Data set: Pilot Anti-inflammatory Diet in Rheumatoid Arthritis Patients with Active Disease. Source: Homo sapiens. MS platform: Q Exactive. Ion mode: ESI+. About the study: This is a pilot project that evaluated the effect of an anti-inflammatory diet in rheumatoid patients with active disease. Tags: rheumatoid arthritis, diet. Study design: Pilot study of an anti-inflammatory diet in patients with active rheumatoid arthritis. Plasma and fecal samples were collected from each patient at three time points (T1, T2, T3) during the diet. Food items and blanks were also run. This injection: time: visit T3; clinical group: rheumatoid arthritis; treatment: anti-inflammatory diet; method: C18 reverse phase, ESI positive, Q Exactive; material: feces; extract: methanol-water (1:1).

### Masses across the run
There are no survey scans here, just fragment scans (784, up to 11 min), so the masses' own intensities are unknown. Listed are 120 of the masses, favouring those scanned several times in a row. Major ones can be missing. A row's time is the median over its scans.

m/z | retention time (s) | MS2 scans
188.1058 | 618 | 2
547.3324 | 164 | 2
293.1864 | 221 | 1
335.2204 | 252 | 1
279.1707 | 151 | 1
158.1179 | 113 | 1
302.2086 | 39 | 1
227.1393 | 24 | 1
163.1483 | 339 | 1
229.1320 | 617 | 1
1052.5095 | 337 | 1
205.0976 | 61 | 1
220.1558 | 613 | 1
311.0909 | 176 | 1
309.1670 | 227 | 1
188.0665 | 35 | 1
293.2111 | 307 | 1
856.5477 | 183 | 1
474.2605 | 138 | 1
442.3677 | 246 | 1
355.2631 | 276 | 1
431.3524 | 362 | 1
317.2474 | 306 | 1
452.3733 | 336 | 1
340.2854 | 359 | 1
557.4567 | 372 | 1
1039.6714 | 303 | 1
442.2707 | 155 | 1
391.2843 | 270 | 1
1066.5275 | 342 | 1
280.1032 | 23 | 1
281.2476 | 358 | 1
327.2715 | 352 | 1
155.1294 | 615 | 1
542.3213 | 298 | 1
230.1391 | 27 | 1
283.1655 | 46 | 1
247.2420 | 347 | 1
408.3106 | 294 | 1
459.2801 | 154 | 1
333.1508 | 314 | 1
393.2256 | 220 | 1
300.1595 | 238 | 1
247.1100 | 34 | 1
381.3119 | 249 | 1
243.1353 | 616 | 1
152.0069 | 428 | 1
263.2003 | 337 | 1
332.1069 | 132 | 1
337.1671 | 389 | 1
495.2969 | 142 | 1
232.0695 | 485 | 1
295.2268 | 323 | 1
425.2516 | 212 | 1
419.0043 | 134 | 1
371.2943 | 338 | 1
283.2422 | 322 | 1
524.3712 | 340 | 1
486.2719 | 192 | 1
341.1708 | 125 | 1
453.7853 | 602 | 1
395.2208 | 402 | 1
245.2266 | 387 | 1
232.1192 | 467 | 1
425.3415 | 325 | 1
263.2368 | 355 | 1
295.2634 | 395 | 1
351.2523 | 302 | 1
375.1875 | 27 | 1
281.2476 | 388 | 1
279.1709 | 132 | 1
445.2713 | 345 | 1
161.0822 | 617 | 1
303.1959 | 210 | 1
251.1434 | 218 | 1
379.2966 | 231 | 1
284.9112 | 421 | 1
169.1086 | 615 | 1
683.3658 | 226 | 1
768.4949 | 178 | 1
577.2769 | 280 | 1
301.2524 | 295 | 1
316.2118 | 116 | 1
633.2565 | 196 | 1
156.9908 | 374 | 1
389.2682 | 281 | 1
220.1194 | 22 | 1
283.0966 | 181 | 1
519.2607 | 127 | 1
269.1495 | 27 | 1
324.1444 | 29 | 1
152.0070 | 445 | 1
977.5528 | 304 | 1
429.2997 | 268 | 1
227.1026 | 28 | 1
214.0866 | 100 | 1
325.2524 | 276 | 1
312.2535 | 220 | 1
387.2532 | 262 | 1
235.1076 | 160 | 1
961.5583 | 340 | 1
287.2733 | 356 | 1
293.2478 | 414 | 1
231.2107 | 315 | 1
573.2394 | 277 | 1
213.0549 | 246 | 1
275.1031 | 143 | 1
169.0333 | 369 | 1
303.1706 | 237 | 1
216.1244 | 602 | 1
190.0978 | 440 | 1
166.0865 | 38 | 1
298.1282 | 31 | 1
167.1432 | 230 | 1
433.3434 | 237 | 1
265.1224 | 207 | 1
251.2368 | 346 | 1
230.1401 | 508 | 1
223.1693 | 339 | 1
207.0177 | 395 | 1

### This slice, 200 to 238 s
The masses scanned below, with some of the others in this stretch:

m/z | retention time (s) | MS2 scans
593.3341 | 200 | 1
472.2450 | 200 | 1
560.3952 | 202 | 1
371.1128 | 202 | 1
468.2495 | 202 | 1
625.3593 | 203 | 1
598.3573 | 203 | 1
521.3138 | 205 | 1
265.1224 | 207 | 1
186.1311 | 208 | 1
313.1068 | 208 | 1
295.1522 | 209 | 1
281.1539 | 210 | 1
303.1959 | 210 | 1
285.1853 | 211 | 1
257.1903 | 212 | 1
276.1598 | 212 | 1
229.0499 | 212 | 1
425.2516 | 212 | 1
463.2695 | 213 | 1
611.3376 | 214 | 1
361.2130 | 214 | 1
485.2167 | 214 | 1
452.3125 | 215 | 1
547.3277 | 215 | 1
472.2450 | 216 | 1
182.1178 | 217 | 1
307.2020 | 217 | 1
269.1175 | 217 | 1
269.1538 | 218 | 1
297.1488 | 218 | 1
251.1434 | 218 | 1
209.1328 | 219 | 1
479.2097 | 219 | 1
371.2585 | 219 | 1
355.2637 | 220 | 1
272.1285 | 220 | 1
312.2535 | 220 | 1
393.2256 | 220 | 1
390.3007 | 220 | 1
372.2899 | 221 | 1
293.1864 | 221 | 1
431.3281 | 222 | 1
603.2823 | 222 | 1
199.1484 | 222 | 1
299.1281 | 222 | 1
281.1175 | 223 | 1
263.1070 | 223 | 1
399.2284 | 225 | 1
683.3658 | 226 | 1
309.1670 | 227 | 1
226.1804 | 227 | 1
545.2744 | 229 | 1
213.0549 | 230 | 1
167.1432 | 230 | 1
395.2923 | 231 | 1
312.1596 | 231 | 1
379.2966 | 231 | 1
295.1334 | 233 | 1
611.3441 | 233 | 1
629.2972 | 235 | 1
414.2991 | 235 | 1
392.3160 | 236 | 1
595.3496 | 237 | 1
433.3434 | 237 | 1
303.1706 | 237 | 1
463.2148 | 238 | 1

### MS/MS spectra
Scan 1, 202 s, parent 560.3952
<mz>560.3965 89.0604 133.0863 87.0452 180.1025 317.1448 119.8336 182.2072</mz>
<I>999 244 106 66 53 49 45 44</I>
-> Low-mass fragments fit 133.0863 C6H13O3+, 89.0604 C4H9O2+. Formula: undetermined. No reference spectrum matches.

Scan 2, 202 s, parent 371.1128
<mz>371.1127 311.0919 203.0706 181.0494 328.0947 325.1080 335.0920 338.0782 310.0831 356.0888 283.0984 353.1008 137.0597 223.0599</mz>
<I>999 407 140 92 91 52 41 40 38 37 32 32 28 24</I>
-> Ion formula C20H19O7+; adduct and structure open. (p = 0.99).
Peak assignments:
  137.0597: C8H9O2+
  181.0494: C9H9O4+
  203.0706: C12H11O3+
  223.0599: C11H11O5+
  283.0984: C17H15O4+
  311.0919: C18H15O5+
  325.1080: C19H17O5+
  328.0947: C18H16O6+•
  335.0920: C20H15O5+
  371.1127: precursor

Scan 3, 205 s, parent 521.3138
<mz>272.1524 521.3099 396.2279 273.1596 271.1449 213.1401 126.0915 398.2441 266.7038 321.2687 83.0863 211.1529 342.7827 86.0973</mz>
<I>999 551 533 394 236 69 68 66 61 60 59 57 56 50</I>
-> Low-mass fragments fit 86.0973 C5H12N+, 83.0863 C6H11+. Formula: undetermined. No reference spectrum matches.

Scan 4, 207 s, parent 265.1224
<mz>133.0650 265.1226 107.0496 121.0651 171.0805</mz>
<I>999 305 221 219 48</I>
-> Ion formula C18H17O2+; adduct and structure open. (p = 1.00).
Peak assignments:
  107.0496: C7H7O+
  121.0651: C8H9O+
  133.0650: C9H9O+
  171.0805: C12H11O+
  265.1226: precursor

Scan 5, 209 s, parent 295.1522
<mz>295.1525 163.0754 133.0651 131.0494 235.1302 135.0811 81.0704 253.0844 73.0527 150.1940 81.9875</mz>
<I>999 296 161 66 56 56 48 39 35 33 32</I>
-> Low-mass fragments fit 81.0704 C6H9+. Formula: undetermined. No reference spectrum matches.

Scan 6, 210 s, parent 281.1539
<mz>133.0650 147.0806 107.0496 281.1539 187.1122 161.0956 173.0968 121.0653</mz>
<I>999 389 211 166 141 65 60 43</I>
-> Ion formula C19H21O2+; adduct and structure open. (p = 1.00).
Peak assignments:
  107.0496: C7H7O+
  121.0653: C8H9O+
  133.0650: C9H9O+
  147.0806: C10H11O+
  173.0968: C12H13O+
  187.1122: C13H15O+
  281.1539: precursor

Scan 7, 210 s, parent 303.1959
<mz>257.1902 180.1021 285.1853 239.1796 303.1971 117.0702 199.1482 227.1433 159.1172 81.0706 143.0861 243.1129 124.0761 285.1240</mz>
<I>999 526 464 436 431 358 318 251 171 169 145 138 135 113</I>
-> Ion formula C19H27O3+; adduct and structure open. (p = 1.00).
Peak assignments:
  81.0706: C6H9+
  117.0702: C9H9+
  143.0861: C11H11+
  159.1172: C12H15+
  199.1482: C15H19+
  227.1433: C16H19O+
  239.1796: C18H23+
  257.1902: C18H25O+
  285.1853: C19H25O2+
  303.1971: precursor

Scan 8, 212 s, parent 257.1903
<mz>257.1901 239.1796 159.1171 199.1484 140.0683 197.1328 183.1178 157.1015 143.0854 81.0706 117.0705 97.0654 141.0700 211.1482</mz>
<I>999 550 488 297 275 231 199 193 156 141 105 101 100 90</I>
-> Ion formula C18H25O+; adduct and structure open. (p = 1.00).
Peak assignments:
  81.0706: C6H9+
  97.0654: C6H9O+
  117.0705: C9H9+
  143.0854: C11H11+
  157.1015: C12H13+
  159.1171: C12H15+
  183.1178: C14H15+
  197.1328: C15H17+
  199.1484: C15H19+
  211.1482: C16H19+
  239.1796: C18H23+
  257.1901: precursor

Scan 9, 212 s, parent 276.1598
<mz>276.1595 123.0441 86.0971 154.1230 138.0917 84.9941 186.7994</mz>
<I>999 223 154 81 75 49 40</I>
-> C16H22NO3+; most likely C16H21NO3 as [M+H]+. No structure assigned. (p = 0.92).
Peak assignments:
  86.0971: C5H12N+
  123.0441: C7H7O2+
  138.0917: C8H12NO+
  154.1230: C9H16NO+
  276.1595: precursor
Ranked candidates for C16H21NO3 [M+H]+:
  O=C(C=CCCc1ccc(O)c(O)c1)N1CCCCC1 (in silico), p=0.18
  not listed, p=0.82

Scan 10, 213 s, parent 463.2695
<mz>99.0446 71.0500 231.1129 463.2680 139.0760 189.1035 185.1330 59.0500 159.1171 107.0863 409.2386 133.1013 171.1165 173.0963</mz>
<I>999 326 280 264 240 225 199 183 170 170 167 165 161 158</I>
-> Ion formula C26H39O7+; adduct and structure open. (p = 1.00).
Peak assignments:
  59.0500: C3H7O+
  71.0500: C4H7O+
  99.0446: C5H7O2+
  107.0863: C8H11+
  133.1013: C10H13+
  139.0760: C8H11O2+
  159.1171: C12H15+
  171.1165: C13H15+
  173.0963: C12H13O+
  185.1330: C14H17+
  409.2386: C26H33O4+
  463.2680: precursor

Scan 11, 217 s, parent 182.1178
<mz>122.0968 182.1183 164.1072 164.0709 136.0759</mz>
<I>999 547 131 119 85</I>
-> Ion formula C10H16NO2+; adduct and structure open. (p = 1.00).
Peak assignments:
  122.0968: C8H12N+
  136.0759: C8H10NO+
  164.1072: C10H14NO+
  182.1183: precursor

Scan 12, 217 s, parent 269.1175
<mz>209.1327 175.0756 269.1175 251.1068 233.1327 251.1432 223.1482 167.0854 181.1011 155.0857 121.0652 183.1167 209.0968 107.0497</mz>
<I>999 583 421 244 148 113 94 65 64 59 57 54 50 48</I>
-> Ion formula C17H17O3+; adduct and structure open. (p = 1.00).
Peak assignments:
  107.0497: C7H7O+
  121.0652: C8H9O+
  155.0857: C12H11+
  167.0854: C13H11+
  175.0756: C11H11O2+
  181.1011: C14H13+
  183.1167: C14H15+
  209.0968: C15H13O+
  251.1068: C17H15O2+
  269.1175: precursor

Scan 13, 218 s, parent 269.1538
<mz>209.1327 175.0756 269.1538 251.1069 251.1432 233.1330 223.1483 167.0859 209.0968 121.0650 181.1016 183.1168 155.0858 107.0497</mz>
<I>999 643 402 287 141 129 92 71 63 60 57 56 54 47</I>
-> Ion formula C18H21O2+; adduct and structure open. (p = 0.99).
Peak assignments:
  107.0497: C7H7O+
  121.0650: C8H9O+
  155.0858: C12H11+
  167.0859: C13H11+
  175.0756: C11H11O2+
  181.1016: C14H13+
  183.1168: C14H15+
  209.0968: C15H13O+
  209.1327: C16H17+
  223.1483: C17H19+
  233.1330: C18H17+
  251.1432: C18H19O+
  269.1538: precursor

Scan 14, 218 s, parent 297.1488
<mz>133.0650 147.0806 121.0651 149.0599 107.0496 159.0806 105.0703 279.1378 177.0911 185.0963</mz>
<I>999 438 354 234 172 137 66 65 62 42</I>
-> Ion formula C19H21O3+; adduct and structure open. (p = 1.00).
Peak assignments:
  105.0703: C8H9+
  107.0496: C7H7O+
  121.0651: C8H9O+
  133.0650: C9H9O+
  147.0806: C10H11O+
  149.0599: C9H9O2+
  159.0806: C11H11O+
  177.0911: C11H13O2+
  185.0963: C13H13O+
  279.1378: C19H19O2+

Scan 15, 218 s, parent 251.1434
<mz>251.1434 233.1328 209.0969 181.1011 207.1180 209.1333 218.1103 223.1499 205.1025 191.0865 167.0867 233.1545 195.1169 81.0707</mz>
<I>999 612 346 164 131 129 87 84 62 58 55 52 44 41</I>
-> Ion formula C18H19O+; adduct and structure open. Possibly formed in the source. (p = 0.99).
Peak assignments:
  81.0707: C6H9+
  167.0867: C13H11+
  181.1011: C14H13+
  191.0865: C15H11+
  195.1169: C15H15+
  205.1025: C16H13+
  207.1180: C16H15+
  209.0969: C15H13O+
  209.1333: C16H17+
  218.1103: C17H14+•
  233.1328: C18H17+
  251.1434: precursor

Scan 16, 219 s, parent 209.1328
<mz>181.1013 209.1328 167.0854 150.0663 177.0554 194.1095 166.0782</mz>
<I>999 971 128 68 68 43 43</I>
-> Ion formula C16H17+; adduct and structure open. (p = 0.99).
Peak assignments:
  167.0854: C13H11+
  181.1013: C14H13+
  209.1328: precursor

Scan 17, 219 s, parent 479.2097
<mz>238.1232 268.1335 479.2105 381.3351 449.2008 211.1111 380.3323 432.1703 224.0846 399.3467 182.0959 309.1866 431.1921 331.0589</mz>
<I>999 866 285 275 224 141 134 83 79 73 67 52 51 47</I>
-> C28H32ClN2O3+; most likely C28H31ClN2O3 as [M+H]+. No structure assigned. (p = 0.93). Likely class: Benzene and substituted derivatives.
Peak assignments:
  211.1111: C9H20ClO3+
  224.0846: C12H15ClNO+
  238.1232: C16H16NO+
  268.1335: C17H18NO2+
  309.1866: C21H25O2+
  449.2008: C27H30ClN2O2+
  479.2105: precursor

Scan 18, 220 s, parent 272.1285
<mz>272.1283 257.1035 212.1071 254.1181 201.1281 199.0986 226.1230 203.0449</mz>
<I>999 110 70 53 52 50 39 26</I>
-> Ion formula C16H18NO3+; adduct and structure open. (p = 1.00).
Peak assignments:
  201.1281: C14H17O+
  212.1071: C14H14NO+
  226.1230: C15H16NO+
  254.1181: C16H16NO2+
  272.1283: precursor

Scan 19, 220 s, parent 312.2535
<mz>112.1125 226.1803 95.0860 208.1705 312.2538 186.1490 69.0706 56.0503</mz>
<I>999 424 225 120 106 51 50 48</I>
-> Ion formula C18H34NO3+; adduct and structure open. (p = 0.99).
Peak assignments:
  56.0503: C3H6N+
  69.0706: C5H9+
  95.0860: C7H11+
  112.1125: C7H14N+
  186.1490: C10H20NO2+
  208.1705: C13H22NO+
  226.1803: C13H24NO2+
  312.2538: precursor

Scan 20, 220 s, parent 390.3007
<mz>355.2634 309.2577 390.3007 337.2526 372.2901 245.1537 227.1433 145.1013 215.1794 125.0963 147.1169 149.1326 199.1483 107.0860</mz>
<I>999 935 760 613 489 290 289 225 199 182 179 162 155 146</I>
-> Ion formula C24H40NO3+; adduct and structure open. (p = 0.98). Likely class: Steroids and steroid derivatives.
Peak assignments:
  107.0860: C8H11+
  125.0963: C8H13O+
  145.1013: C11H13+
  147.1169: C11H15+
  149.1326: C11H17+
  199.1483: C15H19+
  215.1794: C16H23+
  245.1537: C16H21O2+
  309.2577: C23H33+
  337.2526: C24H33O+
  355.2634: C24H35O2+
  372.2901: C24H38NO2+
  390.3007: precursor

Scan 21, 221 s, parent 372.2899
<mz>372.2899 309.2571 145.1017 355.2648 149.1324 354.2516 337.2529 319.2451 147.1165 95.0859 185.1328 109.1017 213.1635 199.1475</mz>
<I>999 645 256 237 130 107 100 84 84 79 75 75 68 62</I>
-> Ion formula C24H38NO2+; adduct and structure open. (p = 0.98). Likely class: Steroids and steroid derivatives.
Peak assignments:
  95.0859: C7H11+
  109.1017: C8H13+
  145.1017: C11H13+
  147.1165: C11H15+
  149.1324: C11H17+
  185.1328: C14H17+
  213.1635: C16H21+
  337.2529: C24H33O+
  355.2648: C24H35O2+
  372.2899: precursor

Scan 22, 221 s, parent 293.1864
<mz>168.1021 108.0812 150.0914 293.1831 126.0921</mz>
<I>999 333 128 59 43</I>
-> Ion formula C16H25N2O3+; adduct and structure open. (p = 0.98).
Peak assignments:
  108.0812: C7H10N+
  126.0921: C7H12NO+
  150.0914: C9H12NO+
  168.1021: C9H14NO2+

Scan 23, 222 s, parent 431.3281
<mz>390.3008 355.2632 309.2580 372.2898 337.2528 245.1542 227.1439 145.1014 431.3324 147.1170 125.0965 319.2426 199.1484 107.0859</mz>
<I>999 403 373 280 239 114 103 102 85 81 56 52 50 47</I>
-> Best ion formula, uncertain: C26H43N2O3+. Another ion of the same compound would help confirm this. (p = 0.52).
Peak assignments:
  107.0859: C8H11+
  125.0965: C8H13O+
  145.1014: C11H13+
  147.1170: C11H15+
  199.1484: C15H19+
  227.1439: C16H19O+
  245.1542: C16H21O2+
  309.2580: C23H33+
  319.2426: C24H31+
  337.2528: C24H33O+
  355.2632: C24H35O2+
  372.2898: C24H38NO2+
  390.3008: C24H40NO3+
  431.3324: precursor

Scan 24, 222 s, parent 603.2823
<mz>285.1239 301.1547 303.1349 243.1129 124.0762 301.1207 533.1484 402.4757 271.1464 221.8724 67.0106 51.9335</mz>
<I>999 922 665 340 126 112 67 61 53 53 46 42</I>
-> C33H39N4O7+; most likely C33H38N4O7 as [M+H]+. No structure assigned. (p = 0.94). Likely class: Tetrapyrroles and derivatives.
Peak assignments:
  124.0762: C7H10NO+
  243.1129: C14H15N2O2+
  285.1239: C16H17N2O3+
  301.1207: C19H15N3O+•
  301.1547: C17H21N2O3+
  303.1349: C16H19N2O4+
Ranked candidates for C33H38N4O7 [M+H]+:
  CCC1=C(C)C(=CC2=NC(=Cc3[nH]c(C=C4NC(=O)C(C)=C4CCO)c(C)c3CCC(=O)O)C(CCC(=O)O)=C2C)NC1=O, p=0.24
  not listed, p=0.76

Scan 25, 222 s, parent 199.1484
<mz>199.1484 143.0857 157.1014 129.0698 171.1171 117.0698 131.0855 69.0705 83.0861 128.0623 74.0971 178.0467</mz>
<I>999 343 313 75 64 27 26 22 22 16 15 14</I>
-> Ion formula C15H19+; adduct and structure open. Possibly formed in the source. (p = 1.00).
Peak assignments:
  69.0705: C5H9+
  83.0861: C6H11+
  117.0698: C9H9+
  129.0698: C10H9+
  131.0855: C10H11+
  143.0857: C11H11+
  157.1014: C12H13+
  171.1171: C13H15+
  199.1484: precursor

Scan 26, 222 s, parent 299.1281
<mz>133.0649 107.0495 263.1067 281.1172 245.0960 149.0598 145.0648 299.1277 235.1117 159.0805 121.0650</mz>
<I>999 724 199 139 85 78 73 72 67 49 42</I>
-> C18H18O4, seen as [M+H]+. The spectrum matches Enterolactone, O=C1OCC(Cc2cccc(O)c2)C1Cc1cccc(O)c1 (MSI level 2). Belongs to Furanoid lignans.
Peak assignments:
  107.0495: C7H7O+ (*Cc1cccc(O)c1)
  121.0650: C8H9O+
  133.0649: C9H9O+
  145.0648: C10H9O+
  149.0598: C9H9O2+
  159.0805: C11H11O+
  235.1117: C17H15O+
  245.0960: C18H13O+
  263.1067: C18H15O2+
  281.1172: C18H17O3+
  299.1277: precursor

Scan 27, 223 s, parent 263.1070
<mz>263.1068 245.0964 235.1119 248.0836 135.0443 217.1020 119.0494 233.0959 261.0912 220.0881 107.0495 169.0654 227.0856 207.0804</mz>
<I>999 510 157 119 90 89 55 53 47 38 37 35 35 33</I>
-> Elutes with scan 26, and together they fit one molecule, C18H18O4, as [M+H]+ there and [M+H-2H2O]+ here. The ion is then C18H15O2+.
Peak assignments:
  107.0495: C7H7O+
  119.0494: C8H7O+
  135.0443: C8H7O2+
  169.0654: C12H9O+
  207.0804: C15H11O+
  217.1020: C17H13+
  227.0856: C18H11+
  233.0959: C17H13O+
  235.1119: C17H15O+
  245.0964: C18H13O+
  248.0836: C17H12O2+•
  263.1068: precursor

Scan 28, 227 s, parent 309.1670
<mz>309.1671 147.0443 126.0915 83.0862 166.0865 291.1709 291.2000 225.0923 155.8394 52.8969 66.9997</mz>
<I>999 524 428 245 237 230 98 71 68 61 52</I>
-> Best ion formula, uncertain: C12H25N2O7+. Possibly formed in the source. (p = 0.51).
Peak assignments:
  83.0862: C6H11+
  126.0915: C7H12NO+
  147.0443: C9H7O2+
  166.0865: C9H12NO2+
  309.1671: precursor

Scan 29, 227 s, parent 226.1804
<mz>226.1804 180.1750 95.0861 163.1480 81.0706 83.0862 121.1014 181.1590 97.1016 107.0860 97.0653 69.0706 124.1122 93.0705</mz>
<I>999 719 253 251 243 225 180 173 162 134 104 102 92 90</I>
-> Ion formula C13H24NO2+; adduct and structure open. (p = 1.00).
Peak assignments:
  69.0706: C5H9+
  81.0706: C6H9+
  83.0862: C6H11+
  93.0705: C7H9+
  95.0861: C7H11+
  97.0653: C6H9O+
  97.1016: C7H13+
  107.0860: C8H11+
  121.1014: C9H13+
  124.1122: C8H14N+
  163.1480: C12H19+
  180.1750: C12H22N+
  181.1590: C12H21O+
  226.1804: precursor
Ranked candidates:
  13-amino-13-oxotridecanoic acid, NC(=O)CCCCCCCCCCCC(=O)O as [M+H-H2O]+ (in silico), p=0.09
  azacyclotetradecane-2,14-dione, O=C1CCCCCCCCCCCC(=O)N1 as [M+H]+, p=0.03
  12-(methylamino)-12-oxododecanoic acid, CNC(=O)CCCCCCCCCCC(=O)O as [M+H-H2O]+, p=0.03
  not listed, p=0.85

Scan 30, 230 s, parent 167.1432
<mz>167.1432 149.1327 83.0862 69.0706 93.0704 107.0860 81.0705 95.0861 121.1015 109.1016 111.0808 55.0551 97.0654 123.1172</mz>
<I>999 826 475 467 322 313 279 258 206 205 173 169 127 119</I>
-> Ion formula C11H19O+; adduct and structure open. (p = 1.00).
Peak assignments:
  55.0551: C4H7+
  69.0706: C5H9+
  81.0705: C6H9+
  83.0862: C6H11+
  93.0704: C7H9+
  95.0861: C7H11+
  97.0654: C6H9O+
  107.0860: C8H11+
  109.1016: C8H13+
  111.0808: C7H11O+
  121.1015: C9H13+
  123.1172: C9H15+
  149.1327: C11H17+
  167.1432: precursor

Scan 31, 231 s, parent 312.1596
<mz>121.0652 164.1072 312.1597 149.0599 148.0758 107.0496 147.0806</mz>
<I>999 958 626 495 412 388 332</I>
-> Ion formula C19H22NO3+; adduct and structure open. (p = 0.99).
Peak assignments:
  107.0496: C7H7O+
  121.0652: C8H9O+
  147.0806: C10H11O+
  148.0758: C9H10NO+
  149.0599: C9H9O2+
  164.1072: C10H14NO+
  312.1597: precursor

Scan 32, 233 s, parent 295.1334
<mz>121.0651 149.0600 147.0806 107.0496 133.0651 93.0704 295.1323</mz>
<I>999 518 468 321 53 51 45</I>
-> Ion formula C19H19O3+; adduct and structure open. (p = 0.94).
Peak assignments:
  93.0704: C7H9+
  107.0496: C7H7O+
  121.0651: C8H9O+
  133.0651: C9H9O+
  147.0806: C10H11O+
  149.0600: C9H9O2+
  295.1323: precursor

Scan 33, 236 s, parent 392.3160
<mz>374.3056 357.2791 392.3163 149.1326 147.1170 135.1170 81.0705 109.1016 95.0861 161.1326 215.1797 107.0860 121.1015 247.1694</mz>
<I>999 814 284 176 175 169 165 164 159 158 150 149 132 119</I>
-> Ion formula C24H42NO3+; adduct and structure open. (p = 1.00). Likely class: Steroids and steroid derivatives.
Peak assignments:
  81.0705: C6H9+
  95.0861: C7H11+
  107.0860: C8H11+
  109.1016: C8H13+
  121.1015: C9H13+
  135.1170: C10H15+
  147.1170: C11H15+
  149.1326: C11H17+
  161.1326: C12H17+
  215.1797: C16H23+
  247.1694: C16H23O2+
  357.2791: C24H37O2+
  374.3056: C24H40NO2+
  392.3163: precursor

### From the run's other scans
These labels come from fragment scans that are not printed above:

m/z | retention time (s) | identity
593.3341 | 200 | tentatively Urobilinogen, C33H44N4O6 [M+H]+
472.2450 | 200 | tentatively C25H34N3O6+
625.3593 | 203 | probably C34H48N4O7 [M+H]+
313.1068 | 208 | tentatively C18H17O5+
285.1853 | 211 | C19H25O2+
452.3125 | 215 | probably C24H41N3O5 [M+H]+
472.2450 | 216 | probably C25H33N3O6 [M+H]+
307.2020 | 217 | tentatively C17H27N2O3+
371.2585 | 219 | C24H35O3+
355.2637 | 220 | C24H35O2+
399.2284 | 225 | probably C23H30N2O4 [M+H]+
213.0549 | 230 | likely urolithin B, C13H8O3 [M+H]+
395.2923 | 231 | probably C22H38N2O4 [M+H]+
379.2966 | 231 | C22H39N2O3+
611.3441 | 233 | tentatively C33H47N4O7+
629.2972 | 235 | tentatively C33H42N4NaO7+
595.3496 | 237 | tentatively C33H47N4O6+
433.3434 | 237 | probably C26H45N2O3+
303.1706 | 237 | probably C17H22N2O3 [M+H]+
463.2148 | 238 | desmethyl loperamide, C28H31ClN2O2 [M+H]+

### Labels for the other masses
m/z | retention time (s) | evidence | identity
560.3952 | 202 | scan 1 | unassigned
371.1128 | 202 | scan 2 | C20H19O7+
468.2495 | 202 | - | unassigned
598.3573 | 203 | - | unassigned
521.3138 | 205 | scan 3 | unassigned
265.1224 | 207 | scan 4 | C18H17O2+
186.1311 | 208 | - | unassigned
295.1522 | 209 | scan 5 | unassigned
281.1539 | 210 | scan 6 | C19H21O2+
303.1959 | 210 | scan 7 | C19H27O3+
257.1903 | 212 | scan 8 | C18H25O+
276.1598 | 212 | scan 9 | probably C16H21NO3 [M+H]+
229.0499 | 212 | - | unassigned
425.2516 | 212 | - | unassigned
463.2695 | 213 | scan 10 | C26H39O7+
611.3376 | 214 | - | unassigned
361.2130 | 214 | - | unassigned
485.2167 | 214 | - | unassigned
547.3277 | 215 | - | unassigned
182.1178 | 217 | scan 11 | C10H16NO2+
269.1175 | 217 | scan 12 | C17H17O3+
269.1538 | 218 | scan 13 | C18H21O2+
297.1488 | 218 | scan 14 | C19H21O3+
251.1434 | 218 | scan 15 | C18H19O+
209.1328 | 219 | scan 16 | C16H17+
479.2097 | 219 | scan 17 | probably C28H31ClN2O3 [M+H]+
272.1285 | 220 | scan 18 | C16H18NO3+
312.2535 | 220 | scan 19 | C18H34NO3+
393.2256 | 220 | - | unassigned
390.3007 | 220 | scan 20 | C24H40NO3+
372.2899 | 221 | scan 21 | C24H38NO2+
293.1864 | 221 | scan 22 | C16H25N2O3+
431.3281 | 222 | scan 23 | tentatively C26H43N2O3+
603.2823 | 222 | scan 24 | probably C33H38N4O7 [M+H]+
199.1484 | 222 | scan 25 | C15H19+
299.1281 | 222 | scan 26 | putatively Enterolactone, C18H18O4 [M+H]+
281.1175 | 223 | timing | probably [M+H-H2O]+ of the molecule that gives 299.1281 (putatively Enterolactone)
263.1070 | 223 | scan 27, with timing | probably [M+H-2H2O]+ of the molecule that gives 299.1281 (putatively Enterolactone)
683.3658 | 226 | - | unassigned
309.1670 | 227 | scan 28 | tentatively C12H25N2O7+
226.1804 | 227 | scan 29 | C13H24NO2+
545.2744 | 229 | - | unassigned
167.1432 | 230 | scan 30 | C11H19O+
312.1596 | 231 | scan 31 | C19H22NO3+
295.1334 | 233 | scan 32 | C19H19O3+
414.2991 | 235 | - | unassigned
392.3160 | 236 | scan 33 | C24H42NO3+

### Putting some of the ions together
- At 222 s, 3 masses probably come from one molecule, putatively Enterolactone (C18H18O4): 299.1281 [M+H]+, 281.1175 [M+H-H2O]+ and 263.1070 [M+H-2H2O]+.